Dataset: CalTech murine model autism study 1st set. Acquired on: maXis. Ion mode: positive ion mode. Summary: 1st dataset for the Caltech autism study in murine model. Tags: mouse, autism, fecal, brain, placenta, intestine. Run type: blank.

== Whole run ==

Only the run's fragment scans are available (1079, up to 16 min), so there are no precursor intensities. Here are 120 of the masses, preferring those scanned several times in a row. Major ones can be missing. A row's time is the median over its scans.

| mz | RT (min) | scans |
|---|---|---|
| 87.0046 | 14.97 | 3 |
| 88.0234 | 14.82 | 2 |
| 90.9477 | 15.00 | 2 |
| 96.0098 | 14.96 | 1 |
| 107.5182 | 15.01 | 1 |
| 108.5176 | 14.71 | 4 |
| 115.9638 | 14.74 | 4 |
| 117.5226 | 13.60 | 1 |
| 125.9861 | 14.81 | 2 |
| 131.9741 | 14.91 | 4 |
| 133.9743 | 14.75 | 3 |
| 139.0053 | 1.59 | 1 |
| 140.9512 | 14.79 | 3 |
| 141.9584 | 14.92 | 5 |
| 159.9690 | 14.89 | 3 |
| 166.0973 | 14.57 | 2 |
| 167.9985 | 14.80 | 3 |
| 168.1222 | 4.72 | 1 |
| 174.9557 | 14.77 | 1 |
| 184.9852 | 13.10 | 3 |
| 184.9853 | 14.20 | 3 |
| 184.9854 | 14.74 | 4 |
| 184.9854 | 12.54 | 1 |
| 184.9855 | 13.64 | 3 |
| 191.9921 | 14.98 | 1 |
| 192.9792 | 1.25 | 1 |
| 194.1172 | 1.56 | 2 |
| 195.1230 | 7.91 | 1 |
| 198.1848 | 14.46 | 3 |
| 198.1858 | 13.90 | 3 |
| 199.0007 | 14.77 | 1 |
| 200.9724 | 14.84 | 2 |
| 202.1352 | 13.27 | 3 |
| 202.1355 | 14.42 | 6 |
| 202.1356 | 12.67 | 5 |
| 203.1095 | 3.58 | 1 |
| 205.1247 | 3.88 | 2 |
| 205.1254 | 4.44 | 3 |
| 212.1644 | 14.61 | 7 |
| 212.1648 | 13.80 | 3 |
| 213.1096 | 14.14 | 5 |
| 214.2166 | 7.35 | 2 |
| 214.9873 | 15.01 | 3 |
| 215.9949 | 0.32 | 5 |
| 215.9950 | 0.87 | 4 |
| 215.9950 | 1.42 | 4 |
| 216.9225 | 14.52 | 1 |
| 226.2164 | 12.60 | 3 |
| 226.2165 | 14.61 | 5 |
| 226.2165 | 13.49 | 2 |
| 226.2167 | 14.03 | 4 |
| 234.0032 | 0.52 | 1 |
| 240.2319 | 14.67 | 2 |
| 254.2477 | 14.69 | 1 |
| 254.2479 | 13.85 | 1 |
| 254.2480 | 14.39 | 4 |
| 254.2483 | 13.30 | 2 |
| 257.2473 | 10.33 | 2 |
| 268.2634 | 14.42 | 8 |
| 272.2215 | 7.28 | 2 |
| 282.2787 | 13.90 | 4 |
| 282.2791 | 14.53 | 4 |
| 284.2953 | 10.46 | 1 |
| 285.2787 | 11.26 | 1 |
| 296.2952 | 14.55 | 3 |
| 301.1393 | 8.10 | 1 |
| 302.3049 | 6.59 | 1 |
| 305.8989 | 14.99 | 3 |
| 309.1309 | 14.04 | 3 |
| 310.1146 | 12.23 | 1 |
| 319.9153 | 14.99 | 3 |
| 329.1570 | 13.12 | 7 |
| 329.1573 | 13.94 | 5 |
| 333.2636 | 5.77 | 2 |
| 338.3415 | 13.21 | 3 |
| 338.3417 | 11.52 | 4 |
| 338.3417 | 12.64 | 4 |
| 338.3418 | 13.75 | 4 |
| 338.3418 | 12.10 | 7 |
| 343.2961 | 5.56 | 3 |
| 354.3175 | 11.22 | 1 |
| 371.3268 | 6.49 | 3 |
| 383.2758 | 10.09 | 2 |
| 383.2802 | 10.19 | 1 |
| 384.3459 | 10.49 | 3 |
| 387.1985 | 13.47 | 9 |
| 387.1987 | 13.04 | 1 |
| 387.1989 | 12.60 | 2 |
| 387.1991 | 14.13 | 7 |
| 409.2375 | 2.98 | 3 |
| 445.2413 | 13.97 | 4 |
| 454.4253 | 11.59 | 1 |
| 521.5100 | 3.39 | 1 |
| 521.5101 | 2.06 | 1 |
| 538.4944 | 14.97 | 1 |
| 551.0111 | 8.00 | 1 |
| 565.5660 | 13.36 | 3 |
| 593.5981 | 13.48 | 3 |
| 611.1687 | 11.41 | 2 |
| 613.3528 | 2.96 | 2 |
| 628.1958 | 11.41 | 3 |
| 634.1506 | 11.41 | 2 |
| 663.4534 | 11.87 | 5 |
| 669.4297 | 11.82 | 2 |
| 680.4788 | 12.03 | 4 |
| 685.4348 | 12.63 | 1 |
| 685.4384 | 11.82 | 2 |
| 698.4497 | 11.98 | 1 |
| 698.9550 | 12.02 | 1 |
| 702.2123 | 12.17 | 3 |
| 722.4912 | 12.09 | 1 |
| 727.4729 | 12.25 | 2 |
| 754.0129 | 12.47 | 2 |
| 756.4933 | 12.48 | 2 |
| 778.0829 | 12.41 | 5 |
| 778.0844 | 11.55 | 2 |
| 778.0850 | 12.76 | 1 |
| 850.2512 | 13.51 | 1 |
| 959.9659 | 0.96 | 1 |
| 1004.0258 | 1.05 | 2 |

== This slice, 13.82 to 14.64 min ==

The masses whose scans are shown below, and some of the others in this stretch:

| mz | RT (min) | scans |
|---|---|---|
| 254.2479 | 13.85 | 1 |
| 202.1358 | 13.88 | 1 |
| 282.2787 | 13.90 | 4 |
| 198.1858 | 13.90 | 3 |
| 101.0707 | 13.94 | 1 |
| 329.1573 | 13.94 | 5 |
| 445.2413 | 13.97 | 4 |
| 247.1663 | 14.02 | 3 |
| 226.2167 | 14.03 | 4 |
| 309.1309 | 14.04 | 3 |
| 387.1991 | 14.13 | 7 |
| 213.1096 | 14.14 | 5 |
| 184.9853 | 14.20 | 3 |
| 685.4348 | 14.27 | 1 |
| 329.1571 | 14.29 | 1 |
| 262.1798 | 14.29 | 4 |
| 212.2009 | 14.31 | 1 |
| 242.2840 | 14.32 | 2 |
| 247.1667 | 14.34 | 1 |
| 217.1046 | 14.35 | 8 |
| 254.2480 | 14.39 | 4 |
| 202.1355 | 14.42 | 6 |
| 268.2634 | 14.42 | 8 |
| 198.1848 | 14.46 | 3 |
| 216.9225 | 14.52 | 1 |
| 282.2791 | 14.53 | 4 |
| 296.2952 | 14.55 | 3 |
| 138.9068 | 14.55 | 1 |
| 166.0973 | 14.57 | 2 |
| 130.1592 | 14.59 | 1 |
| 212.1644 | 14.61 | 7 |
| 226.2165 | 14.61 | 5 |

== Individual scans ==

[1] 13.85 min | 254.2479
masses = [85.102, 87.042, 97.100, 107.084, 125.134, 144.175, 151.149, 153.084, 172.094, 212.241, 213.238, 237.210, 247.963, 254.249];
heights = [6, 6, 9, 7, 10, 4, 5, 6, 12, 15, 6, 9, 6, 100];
Best ion formula, uncertain: C16H32NO+.

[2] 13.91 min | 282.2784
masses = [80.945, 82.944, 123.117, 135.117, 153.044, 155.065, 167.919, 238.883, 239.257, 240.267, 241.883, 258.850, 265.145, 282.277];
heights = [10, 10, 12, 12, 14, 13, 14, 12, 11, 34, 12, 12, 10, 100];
Best ion formula, uncertain: C18H36NO+.

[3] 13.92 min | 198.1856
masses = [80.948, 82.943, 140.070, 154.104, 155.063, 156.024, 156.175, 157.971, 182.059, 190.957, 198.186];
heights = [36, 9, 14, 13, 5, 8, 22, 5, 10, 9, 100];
Neutral losses: C2H2O to 156.175.

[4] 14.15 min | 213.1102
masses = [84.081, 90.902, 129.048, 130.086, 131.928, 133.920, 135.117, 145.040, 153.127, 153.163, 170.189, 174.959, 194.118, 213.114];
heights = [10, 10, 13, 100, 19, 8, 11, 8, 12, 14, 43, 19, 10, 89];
Unassigned.

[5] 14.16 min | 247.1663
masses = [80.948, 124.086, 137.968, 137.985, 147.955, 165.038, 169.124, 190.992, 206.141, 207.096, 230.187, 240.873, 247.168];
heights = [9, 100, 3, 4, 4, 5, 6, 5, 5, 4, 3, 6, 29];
Best ion formula, uncertain: C12H19N6+. A better scan would help confirm this. Estimated probability 0.90.
Assigned peaks:
  124.086 C6H10N3+ (loss of C6H9N3)
  247.168 C12H19N6+ precursor

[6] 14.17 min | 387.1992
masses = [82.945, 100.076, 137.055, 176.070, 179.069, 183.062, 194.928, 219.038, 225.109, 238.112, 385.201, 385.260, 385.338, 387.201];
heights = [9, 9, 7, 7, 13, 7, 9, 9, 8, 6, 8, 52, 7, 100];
Unknown.

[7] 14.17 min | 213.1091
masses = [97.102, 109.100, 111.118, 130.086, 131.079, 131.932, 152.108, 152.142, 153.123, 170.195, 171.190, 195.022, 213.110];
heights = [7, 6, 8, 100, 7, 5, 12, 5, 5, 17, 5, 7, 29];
No confident match or formula.

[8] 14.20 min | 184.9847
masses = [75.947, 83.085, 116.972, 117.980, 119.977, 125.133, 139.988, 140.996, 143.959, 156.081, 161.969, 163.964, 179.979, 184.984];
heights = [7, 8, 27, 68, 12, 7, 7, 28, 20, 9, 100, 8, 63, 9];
Likely inorganic or metal-containing ion. Estimated probability 0.80.

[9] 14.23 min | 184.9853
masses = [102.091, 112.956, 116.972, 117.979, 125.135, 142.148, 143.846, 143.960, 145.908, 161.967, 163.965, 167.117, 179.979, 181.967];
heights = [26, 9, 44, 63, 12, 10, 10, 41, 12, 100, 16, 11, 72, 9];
Likely inorganic or metal-containing ion. Estimated probability 0.80.

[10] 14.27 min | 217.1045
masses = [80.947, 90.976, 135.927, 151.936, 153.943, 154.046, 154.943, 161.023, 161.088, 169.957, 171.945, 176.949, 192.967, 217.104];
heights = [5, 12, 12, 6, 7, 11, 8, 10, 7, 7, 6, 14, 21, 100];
Likely inorganic or metal-containing ion. A better scan would help confirm this. Estimated probability 0.78.

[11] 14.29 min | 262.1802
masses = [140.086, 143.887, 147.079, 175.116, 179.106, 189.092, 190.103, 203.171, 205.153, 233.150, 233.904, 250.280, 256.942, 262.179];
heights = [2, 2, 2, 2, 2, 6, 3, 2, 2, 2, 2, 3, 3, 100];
Best ion formula, uncertain: C16H24NO2+.

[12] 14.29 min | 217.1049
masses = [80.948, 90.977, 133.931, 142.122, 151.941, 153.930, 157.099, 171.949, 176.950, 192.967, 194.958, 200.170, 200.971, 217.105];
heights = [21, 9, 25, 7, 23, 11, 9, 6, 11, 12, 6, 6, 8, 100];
Likely inorganic or metal-containing ion. A better scan would help confirm this. Estimated probability 0.76.

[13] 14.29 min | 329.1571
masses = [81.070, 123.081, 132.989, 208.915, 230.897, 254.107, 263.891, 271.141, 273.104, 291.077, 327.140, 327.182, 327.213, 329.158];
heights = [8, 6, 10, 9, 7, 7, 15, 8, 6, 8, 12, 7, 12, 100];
Unknown.

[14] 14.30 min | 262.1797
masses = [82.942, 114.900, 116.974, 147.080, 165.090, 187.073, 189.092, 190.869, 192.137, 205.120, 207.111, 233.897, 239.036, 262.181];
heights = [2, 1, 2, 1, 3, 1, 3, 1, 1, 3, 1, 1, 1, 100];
Best ion formula, uncertain: C16H24NO2+.

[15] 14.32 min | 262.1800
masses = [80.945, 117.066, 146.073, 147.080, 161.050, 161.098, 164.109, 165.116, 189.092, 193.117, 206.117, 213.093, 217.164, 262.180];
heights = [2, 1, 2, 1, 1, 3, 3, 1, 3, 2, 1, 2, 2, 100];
C16H24NO2+; most likely C16H23NO2 as [M+H]+. No structure assigned.

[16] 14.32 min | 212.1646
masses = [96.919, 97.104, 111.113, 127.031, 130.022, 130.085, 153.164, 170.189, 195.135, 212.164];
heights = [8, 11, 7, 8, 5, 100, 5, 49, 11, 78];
C12H22NO2+; most likely C12H21NO2 as [M+H]+. No structure assigned. A better scan would help confirm this. Estimated probability 0.79.
Assigned peaks:
  130.085 C6H12NO2+ (loss of C6H10)
  153.164 C11H21+ (loss of CHNO2)
  212.164 C12H22NO2+ precursor
Possible structures for C12H21NO2 [M+H]+ (probability):
  1-(cyclohexylamino)cyclopentane-1-carboxylic acid, O=C(O)C1(NC2CCCCC2)CCCC1, p=0.45
  cyclohexyl piperidine-2-carboxylate, O=C(OC1CCCCC1)C1CCCCN1, p=0.04
  not listed, p=0.51

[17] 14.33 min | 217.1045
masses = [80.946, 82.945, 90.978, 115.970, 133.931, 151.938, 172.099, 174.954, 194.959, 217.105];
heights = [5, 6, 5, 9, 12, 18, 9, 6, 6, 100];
Likely inorganic or metal-containing ion. A better scan would help confirm this. Estimated probability 0.78.

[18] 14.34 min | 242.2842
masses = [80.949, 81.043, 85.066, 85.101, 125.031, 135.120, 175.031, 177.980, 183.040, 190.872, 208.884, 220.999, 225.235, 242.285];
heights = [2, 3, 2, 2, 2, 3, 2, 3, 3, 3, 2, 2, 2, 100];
Best ion formula, uncertain: C16H36N+.

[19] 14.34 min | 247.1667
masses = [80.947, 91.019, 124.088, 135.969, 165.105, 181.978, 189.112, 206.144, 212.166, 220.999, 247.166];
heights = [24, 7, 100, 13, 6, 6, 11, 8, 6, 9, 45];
Best ion formula, uncertain: C12H19N6+. A better scan would help confirm this. Estimated probability 0.90.
Assigned peaks:
  124.088 C6H10N3+ (loss of C6H9N3)
  189.112 C10H13N4+ (loss of C2H6N2)
  247.166 C12H19N6+ precursor

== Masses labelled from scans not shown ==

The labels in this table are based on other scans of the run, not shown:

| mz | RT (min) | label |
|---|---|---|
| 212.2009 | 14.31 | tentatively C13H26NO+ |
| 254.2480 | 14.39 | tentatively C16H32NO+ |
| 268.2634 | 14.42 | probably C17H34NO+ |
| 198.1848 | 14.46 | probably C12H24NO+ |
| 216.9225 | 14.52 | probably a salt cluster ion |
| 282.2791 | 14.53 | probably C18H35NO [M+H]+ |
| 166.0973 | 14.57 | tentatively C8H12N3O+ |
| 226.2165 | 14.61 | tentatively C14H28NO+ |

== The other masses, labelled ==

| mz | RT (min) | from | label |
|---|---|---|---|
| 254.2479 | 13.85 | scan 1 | tentatively C16H32NO+ |
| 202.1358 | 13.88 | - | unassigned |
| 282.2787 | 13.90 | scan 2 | tentatively C18H36NO+ |
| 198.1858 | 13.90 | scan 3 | unassigned |
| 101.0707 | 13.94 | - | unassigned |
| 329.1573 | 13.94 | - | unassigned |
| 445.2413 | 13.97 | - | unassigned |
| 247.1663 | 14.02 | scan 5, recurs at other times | tentatively C12H19N6+ (perhaps background, or a peak's tail) |
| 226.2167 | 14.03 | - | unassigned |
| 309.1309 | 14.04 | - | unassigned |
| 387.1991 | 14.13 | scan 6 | unassigned |
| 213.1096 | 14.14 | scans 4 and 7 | unassigned |
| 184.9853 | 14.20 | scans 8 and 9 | probably an inorganic or metal-containing ion |
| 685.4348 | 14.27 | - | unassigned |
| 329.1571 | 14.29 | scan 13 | unassigned |
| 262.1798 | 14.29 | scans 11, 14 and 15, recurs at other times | probably C16H23NO2 [M+H]+ (perhaps background, or a peak's tail) |
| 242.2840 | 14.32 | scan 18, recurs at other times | tentatively C16H36N+ (perhaps background, or a peak's tail) |
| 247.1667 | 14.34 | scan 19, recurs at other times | tentatively C12H19N6+ (perhaps background, or a peak's tail) |
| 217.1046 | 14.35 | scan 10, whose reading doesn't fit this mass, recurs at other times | unassigned (perhaps background, or a peak's tail) |
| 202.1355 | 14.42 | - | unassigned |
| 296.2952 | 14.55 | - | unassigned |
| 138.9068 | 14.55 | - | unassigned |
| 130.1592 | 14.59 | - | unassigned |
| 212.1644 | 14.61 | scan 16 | probably C12H21NO2 [M+H]+ |